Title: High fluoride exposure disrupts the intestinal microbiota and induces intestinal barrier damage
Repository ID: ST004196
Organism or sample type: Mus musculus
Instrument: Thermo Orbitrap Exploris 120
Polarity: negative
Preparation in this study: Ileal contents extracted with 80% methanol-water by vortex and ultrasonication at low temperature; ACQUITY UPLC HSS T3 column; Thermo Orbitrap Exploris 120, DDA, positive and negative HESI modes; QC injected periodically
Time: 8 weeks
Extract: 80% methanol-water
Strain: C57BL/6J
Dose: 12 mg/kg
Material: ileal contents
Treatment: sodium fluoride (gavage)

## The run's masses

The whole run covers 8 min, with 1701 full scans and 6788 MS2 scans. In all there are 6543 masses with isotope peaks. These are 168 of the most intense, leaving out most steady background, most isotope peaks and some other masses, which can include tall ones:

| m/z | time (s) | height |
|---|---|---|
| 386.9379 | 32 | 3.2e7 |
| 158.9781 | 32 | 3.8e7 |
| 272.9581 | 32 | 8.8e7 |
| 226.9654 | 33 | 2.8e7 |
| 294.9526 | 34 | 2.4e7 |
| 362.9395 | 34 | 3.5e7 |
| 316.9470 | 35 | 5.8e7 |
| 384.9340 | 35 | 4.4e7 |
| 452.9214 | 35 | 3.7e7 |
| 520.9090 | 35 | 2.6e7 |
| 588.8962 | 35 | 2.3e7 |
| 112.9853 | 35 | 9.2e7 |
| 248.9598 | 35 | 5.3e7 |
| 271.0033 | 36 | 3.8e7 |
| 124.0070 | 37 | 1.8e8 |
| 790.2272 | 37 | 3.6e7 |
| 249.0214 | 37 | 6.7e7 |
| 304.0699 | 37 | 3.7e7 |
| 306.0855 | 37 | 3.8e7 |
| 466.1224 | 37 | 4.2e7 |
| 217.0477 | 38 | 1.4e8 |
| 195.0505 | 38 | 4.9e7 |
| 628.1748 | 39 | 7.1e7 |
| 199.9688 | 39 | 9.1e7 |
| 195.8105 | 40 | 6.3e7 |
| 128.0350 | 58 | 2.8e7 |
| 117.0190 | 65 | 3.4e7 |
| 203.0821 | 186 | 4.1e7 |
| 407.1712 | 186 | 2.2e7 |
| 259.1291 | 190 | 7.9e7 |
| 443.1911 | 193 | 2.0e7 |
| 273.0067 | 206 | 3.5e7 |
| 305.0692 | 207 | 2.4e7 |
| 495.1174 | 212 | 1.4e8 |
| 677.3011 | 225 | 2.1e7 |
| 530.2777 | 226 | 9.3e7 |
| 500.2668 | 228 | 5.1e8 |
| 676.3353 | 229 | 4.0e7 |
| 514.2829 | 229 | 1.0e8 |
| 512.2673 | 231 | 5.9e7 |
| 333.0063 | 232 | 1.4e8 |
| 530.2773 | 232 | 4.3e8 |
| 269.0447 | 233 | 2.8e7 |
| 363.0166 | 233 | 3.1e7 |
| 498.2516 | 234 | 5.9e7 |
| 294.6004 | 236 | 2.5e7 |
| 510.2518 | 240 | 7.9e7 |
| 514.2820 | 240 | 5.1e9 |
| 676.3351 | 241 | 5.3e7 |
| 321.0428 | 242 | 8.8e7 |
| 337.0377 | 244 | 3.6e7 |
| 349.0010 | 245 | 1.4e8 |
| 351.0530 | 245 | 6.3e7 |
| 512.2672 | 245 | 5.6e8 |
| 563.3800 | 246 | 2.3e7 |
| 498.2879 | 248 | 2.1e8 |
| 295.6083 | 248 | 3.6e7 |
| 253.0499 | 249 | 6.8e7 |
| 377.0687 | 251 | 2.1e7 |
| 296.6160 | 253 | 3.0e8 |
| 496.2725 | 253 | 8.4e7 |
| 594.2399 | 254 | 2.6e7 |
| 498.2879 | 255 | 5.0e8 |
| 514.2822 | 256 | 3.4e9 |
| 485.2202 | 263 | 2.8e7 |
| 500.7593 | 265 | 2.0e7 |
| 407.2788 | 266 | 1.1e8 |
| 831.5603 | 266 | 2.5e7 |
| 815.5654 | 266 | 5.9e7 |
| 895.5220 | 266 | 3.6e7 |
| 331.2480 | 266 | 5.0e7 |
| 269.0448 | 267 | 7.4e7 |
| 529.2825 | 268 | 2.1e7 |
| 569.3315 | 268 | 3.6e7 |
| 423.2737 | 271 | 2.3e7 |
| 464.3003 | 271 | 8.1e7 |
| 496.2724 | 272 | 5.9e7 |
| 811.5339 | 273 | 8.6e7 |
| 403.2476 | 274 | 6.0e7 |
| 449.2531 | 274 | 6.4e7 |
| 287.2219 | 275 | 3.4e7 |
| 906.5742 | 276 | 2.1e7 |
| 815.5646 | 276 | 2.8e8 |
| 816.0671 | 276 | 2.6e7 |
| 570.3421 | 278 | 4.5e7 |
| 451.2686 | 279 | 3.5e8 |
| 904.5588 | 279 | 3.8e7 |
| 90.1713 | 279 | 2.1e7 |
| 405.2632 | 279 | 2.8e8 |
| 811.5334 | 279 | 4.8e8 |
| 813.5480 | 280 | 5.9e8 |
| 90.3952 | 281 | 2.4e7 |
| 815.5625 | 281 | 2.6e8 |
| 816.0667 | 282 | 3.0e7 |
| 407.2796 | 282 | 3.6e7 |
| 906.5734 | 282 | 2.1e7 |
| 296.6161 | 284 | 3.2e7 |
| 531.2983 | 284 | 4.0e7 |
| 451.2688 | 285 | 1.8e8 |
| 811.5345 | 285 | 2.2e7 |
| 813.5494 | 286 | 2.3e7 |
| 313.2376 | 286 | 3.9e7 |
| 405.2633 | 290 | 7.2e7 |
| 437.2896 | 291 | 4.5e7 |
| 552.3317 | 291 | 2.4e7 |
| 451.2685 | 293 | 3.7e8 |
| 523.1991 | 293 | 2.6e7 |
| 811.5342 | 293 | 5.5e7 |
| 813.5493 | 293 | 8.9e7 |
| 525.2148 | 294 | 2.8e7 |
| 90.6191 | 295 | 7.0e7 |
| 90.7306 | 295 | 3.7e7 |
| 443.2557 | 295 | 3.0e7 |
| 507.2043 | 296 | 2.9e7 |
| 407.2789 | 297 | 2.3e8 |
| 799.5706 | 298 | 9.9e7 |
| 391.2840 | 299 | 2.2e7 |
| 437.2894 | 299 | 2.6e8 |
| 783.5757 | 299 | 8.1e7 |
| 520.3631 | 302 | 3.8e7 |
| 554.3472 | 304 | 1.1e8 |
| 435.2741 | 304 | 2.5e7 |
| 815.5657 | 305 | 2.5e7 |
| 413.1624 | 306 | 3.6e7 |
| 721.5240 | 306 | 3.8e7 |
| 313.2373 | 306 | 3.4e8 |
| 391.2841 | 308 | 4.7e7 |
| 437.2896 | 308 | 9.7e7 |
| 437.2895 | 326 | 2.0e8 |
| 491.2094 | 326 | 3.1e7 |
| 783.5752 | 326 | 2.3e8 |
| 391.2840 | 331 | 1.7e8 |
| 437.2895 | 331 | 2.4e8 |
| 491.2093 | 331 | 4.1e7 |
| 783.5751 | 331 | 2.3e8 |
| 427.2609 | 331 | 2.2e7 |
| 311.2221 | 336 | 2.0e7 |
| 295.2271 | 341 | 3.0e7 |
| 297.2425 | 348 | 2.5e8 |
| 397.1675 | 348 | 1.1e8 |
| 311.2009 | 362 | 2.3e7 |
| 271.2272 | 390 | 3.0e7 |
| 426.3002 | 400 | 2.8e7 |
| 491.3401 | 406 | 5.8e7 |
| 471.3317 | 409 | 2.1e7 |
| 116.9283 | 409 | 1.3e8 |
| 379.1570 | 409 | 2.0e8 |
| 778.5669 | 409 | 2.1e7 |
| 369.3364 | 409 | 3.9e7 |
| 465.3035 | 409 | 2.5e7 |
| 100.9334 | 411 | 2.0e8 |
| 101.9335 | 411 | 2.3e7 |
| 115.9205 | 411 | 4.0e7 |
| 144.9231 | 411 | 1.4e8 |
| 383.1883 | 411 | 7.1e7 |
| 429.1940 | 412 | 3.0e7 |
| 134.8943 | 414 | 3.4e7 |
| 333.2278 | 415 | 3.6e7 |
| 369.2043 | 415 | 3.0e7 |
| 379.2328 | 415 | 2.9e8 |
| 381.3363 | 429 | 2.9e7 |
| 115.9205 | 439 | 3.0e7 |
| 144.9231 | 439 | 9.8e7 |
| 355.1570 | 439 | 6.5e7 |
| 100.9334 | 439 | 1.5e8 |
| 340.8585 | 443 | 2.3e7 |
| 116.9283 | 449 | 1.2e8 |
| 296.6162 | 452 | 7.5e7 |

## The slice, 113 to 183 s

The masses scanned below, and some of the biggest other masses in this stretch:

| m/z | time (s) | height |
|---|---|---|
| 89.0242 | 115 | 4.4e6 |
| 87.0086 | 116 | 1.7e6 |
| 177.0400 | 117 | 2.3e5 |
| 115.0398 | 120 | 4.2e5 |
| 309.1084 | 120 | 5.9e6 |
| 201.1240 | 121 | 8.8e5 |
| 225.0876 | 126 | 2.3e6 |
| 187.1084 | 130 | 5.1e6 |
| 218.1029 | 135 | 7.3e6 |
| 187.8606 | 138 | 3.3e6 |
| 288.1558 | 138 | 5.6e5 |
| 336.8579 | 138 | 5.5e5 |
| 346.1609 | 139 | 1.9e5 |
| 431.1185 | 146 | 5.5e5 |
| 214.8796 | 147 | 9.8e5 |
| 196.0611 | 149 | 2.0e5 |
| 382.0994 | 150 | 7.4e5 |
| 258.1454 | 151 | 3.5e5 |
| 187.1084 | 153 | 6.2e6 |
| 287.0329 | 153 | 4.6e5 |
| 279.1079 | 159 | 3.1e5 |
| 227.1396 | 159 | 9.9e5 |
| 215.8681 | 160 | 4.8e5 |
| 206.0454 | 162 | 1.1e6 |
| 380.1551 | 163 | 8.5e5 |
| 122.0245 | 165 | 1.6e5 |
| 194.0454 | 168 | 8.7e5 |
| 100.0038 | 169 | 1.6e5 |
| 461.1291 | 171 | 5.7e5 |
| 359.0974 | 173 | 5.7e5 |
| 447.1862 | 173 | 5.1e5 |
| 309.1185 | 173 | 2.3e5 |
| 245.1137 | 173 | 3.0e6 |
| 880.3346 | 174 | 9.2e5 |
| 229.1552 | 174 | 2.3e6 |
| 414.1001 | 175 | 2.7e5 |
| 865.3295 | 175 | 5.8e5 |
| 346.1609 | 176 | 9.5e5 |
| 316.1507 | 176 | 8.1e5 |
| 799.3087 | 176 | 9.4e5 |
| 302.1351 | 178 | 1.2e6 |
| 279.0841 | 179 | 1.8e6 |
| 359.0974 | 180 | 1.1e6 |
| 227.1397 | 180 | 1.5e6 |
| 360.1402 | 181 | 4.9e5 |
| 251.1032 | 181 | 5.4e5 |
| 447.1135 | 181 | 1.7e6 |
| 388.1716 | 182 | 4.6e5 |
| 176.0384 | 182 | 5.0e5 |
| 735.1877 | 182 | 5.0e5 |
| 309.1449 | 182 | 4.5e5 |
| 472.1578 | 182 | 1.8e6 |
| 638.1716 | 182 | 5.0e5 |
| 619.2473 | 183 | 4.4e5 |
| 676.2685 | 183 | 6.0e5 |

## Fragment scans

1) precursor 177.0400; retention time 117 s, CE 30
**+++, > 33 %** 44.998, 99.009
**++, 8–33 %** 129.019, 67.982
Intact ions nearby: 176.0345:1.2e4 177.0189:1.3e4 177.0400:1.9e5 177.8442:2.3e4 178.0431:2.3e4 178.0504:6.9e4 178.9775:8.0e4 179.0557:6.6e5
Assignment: Ion formula C6H9O6-; adduct and structure open. Confidence 0.99.
Peak assignments:
44.998 = CHO2-
99.009 = C4H3O3- loss of C2H6O3
129.019 = C5H5O4- loss of CH4O2

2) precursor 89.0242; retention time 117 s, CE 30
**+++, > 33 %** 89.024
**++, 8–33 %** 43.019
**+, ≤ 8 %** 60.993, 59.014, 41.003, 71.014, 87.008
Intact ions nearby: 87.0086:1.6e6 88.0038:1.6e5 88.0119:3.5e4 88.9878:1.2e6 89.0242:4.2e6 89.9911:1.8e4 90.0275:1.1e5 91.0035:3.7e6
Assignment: Ion formula C3H5O3-; adduct and structure open. Possibly formed in the source. Confidence 1.00.
Peak assignments:
41.003 = C2HO- loss of CH4O2
43.019 = C2H3O- loss of CH2O2
59.014 = C2H3O2- loss of CH2O
60.993 = CHO3- loss of C2H4
71.014 = C3H3O2- loss of H2O
89.024 = C3H5O3- (precursor)

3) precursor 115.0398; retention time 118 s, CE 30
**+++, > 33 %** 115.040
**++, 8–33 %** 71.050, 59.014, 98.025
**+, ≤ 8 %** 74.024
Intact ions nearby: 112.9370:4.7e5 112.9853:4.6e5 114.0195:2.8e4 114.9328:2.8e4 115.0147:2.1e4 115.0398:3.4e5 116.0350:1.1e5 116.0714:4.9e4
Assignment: Ion C5H7O3-, likely [M-H]- of C5H8O3; structure open. Confidence 0.98.
Chance of each structure for C5H8O3 [M-H]-:
5-oxopentanoate, O=CCCCC(=O)O: 0.21
3-hydroxypent-3-enoic acid, CC=C(O)CC(=O)O: 0.09
4-hydroxypent-2-enoic acid, CC(O)C=CC(=O)O: 0.03
other: 0.67
Peak assignments:
59.014 = C2H3O2- loss of C3H4O
71.050 = C4H7O- loss of CO2
115.040 = C5H7O3- (precursor)

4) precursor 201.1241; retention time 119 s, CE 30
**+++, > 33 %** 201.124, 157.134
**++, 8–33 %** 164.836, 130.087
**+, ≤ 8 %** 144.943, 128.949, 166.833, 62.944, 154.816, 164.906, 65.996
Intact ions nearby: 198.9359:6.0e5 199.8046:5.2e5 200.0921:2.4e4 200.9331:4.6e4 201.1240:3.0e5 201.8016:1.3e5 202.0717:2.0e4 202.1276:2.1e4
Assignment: Ion C9H17N2O3-, likely [M-H]- of C9H18N2O3; structure open. Confidence 0.97. Class: Carboxylic acids and derivatives.
Chance of each structure for C9H18N2O3 [M-H]-:
Ala-Ile, CCC(C)C(NC(=O)C(C)N)C(=O)O: 0.13
Ala-Leu, CC(C)CC(NC(=O)C(C)N)C(=O)O: 0.11
other: 0.76
Peak assignments:
130.087 = C6H12NO2- loss of C3H5NO
157.134 = C8H17N2O- loss of CO2
201.124 = C9H17N2O3- (precursor)

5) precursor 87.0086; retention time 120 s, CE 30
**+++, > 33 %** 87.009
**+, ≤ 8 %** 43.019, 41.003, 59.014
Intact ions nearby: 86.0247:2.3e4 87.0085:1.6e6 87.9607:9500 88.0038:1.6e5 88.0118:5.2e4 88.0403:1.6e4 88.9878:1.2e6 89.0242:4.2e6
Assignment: Ion formula C3H3O3-; adduct and structure open. Confidence 1.00.
Peak assignments:
41.003 = C2HO- loss of CH2O2
43.019 = C2H3O- loss of CO2
59.014 = C2H3O2- loss of CO
87.009 = C3H3O3- (precursor)

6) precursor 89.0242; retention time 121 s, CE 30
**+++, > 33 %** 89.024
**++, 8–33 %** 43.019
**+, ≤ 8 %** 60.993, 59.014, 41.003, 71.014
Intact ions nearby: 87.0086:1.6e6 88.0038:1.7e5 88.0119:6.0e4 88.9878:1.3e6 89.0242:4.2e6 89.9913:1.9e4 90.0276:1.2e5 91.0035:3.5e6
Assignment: Ion formula C3H5O3-; adduct and structure open. Possibly formed in the source. Confidence 1.00.
Peak assignments:
41.003 = C2HO- loss of CH4O2
43.019 = C2H3O- loss of CH2O2
59.014 = C2H3O2- loss of CH2O
60.993 = CHO3- loss of C2H4
71.014 = C3H3O2- loss of H2O
89.024 = C3H5O3- (precursor)

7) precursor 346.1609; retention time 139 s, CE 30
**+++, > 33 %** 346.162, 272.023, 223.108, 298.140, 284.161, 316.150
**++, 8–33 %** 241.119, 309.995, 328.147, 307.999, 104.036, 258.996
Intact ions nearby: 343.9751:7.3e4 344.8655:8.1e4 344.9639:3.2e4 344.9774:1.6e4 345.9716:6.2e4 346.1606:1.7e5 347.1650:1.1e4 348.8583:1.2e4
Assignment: Ion C14H24N3O7-, likely [M-H]- of C14H25N3O7; structure open. Confidence 0.98. Class: Polypeptides.
Peak assignments:
104.036 = C3H6NO3-
223.108 = C11H15N2O3-
241.119 = C11H17N2O4-
284.161 = C13H22N3O4- loss of CH2O3
298.140 = C13H20N3O5- loss of CH4O2
316.150 = C13H22N3O6- loss of CH2O
346.162 = C14H24N3O7- (precursor)

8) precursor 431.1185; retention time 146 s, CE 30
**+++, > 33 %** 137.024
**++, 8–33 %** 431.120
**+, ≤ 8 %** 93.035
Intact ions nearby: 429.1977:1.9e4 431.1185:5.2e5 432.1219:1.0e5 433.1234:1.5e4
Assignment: Ion C18H23O12-, likely [M-H]- of C18H24O12; structure open. Confidence 0.99.
Chance of each structure for C18H24O12 [M-H]-:
O=C(O)c1ccc(OC2OC(CO)C(O)C(O)C2OC2OCC(O)(CO)C2O)cc1 (in silico): 0.15
O=C(O)c1ccc(OC2OC(COC3OCC(O)(CO)C3O)C(O)C(O)C2O)cc1: 0.06
Apiosylglucosyl 4-hydroxybenzoate, O=C(OC1OC(COC2OCC(O)(CO)C2O)C(O)C(O)C1O)c1ccc(O)cc1: 0.05
O=C(OC1OC(CO)C(O)C(O)C1OC1OCC(O)(CO)C1O)c1ccc(O)cc1 (in silico): 0.03
other: 0.71
Peak assignments:
137.024 = C7H5O3-
431.120 = C18H23O12- (precursor)

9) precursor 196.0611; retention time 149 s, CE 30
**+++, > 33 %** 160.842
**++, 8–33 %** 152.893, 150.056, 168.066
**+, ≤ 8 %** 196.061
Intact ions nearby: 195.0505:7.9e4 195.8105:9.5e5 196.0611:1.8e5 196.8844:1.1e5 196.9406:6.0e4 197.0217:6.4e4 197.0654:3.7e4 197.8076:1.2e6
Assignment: Tentative composition C9H10NO4-. The spectrum may be mixed.

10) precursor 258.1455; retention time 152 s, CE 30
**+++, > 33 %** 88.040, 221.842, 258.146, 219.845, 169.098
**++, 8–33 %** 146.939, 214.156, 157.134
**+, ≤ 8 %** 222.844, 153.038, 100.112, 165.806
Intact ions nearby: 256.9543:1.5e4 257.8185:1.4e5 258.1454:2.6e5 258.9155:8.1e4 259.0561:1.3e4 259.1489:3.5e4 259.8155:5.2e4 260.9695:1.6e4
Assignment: Ion C11H20N3O4-, likely [M-H]- of C11H21N3O4; structure open. Confidence 0.99.
Chance of each structure for C11H21N3O4 [M-H]-:
Gly-Ile-Ala, CCC(C)C(NC(=O)CN)C(=O)NC(C)C(=O)O: 0.07
Gly-Leu-Ala, CC(C)CC(NC(=O)CN)C(=O)NC(C)C(=O)O: 0.07
other: 0.86
Peak assignments:
88.040 = C3H6NO2-
100.112 = C6H14N-
157.134 = C8H17N2O-
169.098 = C8H13N2O2- loss of C3H7NO2
214.156 = C10H20N3O2- loss of CO2
258.146 = C11H20N3O4- (precursor)

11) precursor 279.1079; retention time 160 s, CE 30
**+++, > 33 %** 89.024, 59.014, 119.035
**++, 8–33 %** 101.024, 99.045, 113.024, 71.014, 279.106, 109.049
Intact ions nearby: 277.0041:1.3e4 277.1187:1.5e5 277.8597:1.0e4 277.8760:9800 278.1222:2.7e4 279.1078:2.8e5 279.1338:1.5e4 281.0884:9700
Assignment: Ion C11H19O8-, likely [M-H]- of C11H20O8; structure open. Confidence 0.96.
Peak assignments:
59.014 = C2H3O2-
71.014 = C3H3O2-
89.024 = C3H5O3-
99.045 = C5H7O2-
101.024 = C4H5O3-
113.024 = C5H5O3-
119.035 = C4H7O4-
279.106 = C11H19O8- (precursor)

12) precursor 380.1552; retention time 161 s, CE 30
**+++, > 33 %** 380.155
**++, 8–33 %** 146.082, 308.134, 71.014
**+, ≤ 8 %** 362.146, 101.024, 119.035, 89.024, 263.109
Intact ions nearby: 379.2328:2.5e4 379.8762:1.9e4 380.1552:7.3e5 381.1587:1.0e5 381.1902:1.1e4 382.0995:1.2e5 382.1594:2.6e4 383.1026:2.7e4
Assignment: Ion formula C15H26NO10-; adduct and structure open. Confidence 0.99.
Peak assignments:
71.014 = C3H3O2-
89.024 = C3H5O3-
101.024 = C4H5O3-
119.035 = C4H7O4-
146.082 = C6H12NO3-
308.134 = C12H22NO8- loss of C3H4O2
362.146 = C15H24NO9- loss of H2O
380.155 = C15H26NO10- (precursor)

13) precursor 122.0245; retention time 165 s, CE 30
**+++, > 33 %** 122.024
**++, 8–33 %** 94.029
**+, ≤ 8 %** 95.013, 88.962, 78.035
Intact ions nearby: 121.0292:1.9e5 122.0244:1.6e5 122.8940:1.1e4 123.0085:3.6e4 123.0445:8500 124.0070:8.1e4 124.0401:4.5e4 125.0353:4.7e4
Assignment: Ion C6H4NO2-, likely [M-H]- of C6H5NO2; structure open. Confidence 0.98.
Chance of each structure for C6H5NO2 [M-H]-:
O=C1C=CC(=NO)C=C1: 0.18
2-hydroxy-4-iminocyclohexa-2,5-dien-1-one, N=C1C=CC(=O)C(O)=C1: 0.09
nicotinic acid, O=C(O)c1cccnc1: 0.06
5-iminocyclohex-2-ene-1,4-dione, N=C1CC(=O)C=CC1=O: 0.03
other: 0.64
Peak assignments:
78.035 = C5H4N- loss of CO2
94.029 = C5H4NO- loss of CO
95.013 = C5H3O2- loss of HCN
122.024 = C6H4NO2- (precursor)

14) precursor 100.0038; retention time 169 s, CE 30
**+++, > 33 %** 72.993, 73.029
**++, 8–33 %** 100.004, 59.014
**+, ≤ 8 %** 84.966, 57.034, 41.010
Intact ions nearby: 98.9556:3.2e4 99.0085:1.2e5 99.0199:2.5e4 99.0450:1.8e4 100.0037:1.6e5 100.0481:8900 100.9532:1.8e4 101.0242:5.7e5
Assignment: Ion C3H2NO3-, likely [M-H]- of C3H3NO3; structure open. Confidence 0.98.
Chance of each structure for C3H3NO3 [M-H]-:
2-cyano-2-hydroxyacetic acid, N#CC(O)C(=O)O (in silico): 0.15
[C-]#[N+]C(O)C(=O)O (in silico): 0.05
other: 0.80
Peak assignments:
72.993 = C2HO3- loss of HCN
100.004 = C3H2NO3- (precursor)

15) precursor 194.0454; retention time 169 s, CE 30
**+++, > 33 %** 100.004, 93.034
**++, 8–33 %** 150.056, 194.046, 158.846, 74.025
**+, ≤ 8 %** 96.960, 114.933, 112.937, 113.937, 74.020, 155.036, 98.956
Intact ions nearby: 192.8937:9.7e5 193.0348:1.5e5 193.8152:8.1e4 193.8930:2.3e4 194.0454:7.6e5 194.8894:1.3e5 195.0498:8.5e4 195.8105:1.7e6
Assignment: Ion formula C9H8NO4-; adduct and structure open. Confidence 1.00. Class: Carboxylic acids and derivatives.
Peak assignments:
74.025 = C2H4NO2-
93.034 = C6H5O-
100.004 = C3H2NO3- loss of C6H6O
150.056 = C8H8NO2- loss of CO2
194.046 = C9H8NO4- (precursor)

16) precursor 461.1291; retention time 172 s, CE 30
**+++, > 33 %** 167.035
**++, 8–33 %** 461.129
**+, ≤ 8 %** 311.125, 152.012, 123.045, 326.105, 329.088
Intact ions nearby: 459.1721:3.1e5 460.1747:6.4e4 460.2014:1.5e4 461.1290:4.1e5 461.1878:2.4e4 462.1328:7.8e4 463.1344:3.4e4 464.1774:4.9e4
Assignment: Ion C19H25O13-, likely [M-H]- of C19H26O13; structure open. Confidence 0.99. Class: Tannins.
Chance of each structure for C19H26O13 [M-H]-:
COc1cc(C(=O)OC2OC(CO)C(O)C(O)C2OC2OCC(O)(CO)C2O)ccc1O: 0.12
COc1cc(C(=O)O)ccc1OC1OC(CO)C(O)C(O)C1OC1OCC(O)(CO)C1O (in silico): 0.05
other: 0.83
Peak assignments:
167.035 = C8H7O4-
461.129 = C19H25O13- (precursor)

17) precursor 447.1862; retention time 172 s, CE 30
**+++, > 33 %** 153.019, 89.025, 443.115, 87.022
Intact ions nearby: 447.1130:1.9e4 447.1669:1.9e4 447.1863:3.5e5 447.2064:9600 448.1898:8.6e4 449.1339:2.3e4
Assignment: Tentative composition C20H31O11-. A better scan would help confirm this. Confidence 0.80.
Peak assignments:
89.025 = C3H5O3-
153.019 = C7H5O4-

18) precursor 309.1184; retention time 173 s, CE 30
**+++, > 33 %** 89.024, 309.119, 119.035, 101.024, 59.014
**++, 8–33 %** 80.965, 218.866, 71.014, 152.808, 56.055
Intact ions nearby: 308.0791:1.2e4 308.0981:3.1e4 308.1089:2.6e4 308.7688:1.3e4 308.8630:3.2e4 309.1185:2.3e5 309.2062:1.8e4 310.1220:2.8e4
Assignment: Ion formula C12H21O9-; adduct and structure open. Confidence 1.00.
Peak assignments:
59.014 = C2H3O2-
71.014 = C3H3O2-
89.024 = C3H5O3-
101.024 = C4H5O3-
119.035 = C4H7O4-
309.119 = C12H21O9- (precursor)

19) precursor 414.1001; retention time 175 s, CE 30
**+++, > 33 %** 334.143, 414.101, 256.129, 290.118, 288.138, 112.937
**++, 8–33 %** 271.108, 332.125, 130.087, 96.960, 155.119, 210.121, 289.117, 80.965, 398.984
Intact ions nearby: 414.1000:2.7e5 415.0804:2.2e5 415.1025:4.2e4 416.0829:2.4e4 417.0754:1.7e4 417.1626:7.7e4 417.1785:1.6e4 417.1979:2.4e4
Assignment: Tentative composition C15H21NNaO11-. This ion alone may not settle the call. Some main peaks are unassigned, so the spectrum may be mixed.

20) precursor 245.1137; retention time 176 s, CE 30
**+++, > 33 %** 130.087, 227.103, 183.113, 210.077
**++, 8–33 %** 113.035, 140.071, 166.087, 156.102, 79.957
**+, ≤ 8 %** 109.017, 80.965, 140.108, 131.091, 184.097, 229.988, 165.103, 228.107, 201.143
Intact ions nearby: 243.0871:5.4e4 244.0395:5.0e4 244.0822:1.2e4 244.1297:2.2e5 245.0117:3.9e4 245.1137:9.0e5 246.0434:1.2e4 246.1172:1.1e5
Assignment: Ion C10H17N2O5-, likely [M-H]- of C10H18N2O5; structure open. Confidence 0.99. Class: Carboxylic acids and derivatives.
Chance of each structure for C10H18N2O5 [M-H]-:
aspartylleucine, CC(C)CC(NC(=O)C(N)CC(=O)O)C(=O)O: 0.16
Asp-Ile, CCC(C)C(NC(=O)C(N)CC(=O)O)C(=O)O: 0.14
other: 0.70
Peak assignments:
113.035 = C4H5N2O2-
130.087 = C6H12NO2-
140.071 = C7H10NO2-
140.108 = C8H14NO-
156.102 = C8H14NO2- loss of C2H3NO3
166.087 = C9H12NO2- loss of CH5NO3
183.113 = C9H15N2O2- loss of CH2O3
210.077 = C10H12NO4- loss of H2O + NH3
227.103 = C10H15N2O4- loss of H2O

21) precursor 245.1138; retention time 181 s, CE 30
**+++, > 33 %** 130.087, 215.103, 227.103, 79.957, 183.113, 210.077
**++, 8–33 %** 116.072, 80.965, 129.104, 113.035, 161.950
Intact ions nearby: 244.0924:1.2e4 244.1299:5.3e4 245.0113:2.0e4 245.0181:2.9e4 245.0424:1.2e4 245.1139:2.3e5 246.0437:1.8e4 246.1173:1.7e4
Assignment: Ion C10H17N2O5-, likely [M-H]- of C10H18N2O5; structure open. Confidence 0.99. Class: Carboxylic acids and derivatives.
Chance of each structure for C10H18N2O5 [M-H]-:
Asp-Ile, CCC(C)C(NC(=O)C(N)CC(=O)O)C(=O)O: 0.08
aspartylleucine, CC(C)CC(NC(=O)C(N)CC(=O)O)C(=O)O: 0.06
other: 0.86
Peak assignments:
113.035 = C4H5N2O2-
116.072 = C5H10NO2-
129.104 = C6H13N2O-
130.087 = C6H12NO2-
183.113 = C9H15N2O2- loss of CH2O3
210.077 = C10H12NO4- loss of H2O + NH3
215.103 = C9H15N2O4- loss of CH2O
227.103 = C10H15N2O4- loss of H2O

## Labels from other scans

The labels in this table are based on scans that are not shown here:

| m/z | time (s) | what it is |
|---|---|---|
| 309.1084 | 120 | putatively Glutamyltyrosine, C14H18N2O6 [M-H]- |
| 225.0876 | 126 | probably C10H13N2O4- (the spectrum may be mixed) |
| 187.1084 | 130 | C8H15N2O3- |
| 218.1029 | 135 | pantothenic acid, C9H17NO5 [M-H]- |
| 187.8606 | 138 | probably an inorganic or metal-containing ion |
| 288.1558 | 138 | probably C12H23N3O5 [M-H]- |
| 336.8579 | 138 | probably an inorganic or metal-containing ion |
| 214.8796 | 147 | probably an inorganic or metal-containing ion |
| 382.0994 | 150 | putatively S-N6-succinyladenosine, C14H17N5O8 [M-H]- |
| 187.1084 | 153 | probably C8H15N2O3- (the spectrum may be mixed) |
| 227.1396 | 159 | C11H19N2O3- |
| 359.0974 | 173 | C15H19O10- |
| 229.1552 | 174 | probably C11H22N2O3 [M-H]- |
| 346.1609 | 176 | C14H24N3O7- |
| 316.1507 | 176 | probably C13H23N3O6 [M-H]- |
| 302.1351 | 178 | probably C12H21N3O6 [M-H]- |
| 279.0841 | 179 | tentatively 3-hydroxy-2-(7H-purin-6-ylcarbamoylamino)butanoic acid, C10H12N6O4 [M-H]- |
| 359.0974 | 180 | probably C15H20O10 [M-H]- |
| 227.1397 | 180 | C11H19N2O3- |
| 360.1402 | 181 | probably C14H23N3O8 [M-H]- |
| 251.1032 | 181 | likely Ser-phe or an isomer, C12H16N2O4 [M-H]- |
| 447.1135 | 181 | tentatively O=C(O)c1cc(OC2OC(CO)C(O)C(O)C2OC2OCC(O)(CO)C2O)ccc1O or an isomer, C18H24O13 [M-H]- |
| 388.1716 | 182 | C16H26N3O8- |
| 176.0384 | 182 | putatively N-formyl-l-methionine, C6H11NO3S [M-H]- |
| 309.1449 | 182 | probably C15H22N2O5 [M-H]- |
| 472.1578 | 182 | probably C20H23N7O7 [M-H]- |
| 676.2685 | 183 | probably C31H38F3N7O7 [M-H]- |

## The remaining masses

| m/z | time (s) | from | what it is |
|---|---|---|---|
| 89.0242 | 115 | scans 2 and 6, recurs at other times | C3H5O3- (perhaps background, or a peak's tail) |
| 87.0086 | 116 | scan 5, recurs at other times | C3H3O3- (perhaps background, or a peak's tail) |
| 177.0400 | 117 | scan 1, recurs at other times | C6H9O6- (perhaps background, or a peak's tail) |
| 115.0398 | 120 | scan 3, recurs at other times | probably C5H8O3 [M-H]- (perhaps background, or a peak's tail) |
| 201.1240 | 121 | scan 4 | probably C9H18N2O3 [M-H]- |
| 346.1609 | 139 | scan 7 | probably C14H25N3O7 [M-H]- |
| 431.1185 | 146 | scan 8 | probably C18H24O12 [M-H]- |
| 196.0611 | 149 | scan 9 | tentatively C9H10NO4- (the spectrum may be mixed) |
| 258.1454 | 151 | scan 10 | probably C11H21N3O4 [M-H]- |
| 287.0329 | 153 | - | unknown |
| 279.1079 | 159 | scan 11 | probably C11H20O8 [M-H]- |
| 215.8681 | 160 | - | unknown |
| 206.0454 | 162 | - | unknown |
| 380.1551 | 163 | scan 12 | C15H26NO10- |
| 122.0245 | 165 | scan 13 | probably C6H5NO2 [M-H]- |
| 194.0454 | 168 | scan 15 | C9H8NO4- |
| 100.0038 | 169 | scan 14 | probably C3H3NO3 [M-H]- |
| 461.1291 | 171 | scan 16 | probably C19H26O13 [M-H]- |
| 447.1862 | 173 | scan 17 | tentatively C20H31O11- |
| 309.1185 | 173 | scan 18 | C12H21O9- |
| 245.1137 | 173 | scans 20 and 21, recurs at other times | probably C10H18N2O5 [M-H]- (perhaps background, or a peak's tail) |
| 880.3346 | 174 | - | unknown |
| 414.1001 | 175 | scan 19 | tentatively C15H21NNaO11- (the spectrum may be mixed) |
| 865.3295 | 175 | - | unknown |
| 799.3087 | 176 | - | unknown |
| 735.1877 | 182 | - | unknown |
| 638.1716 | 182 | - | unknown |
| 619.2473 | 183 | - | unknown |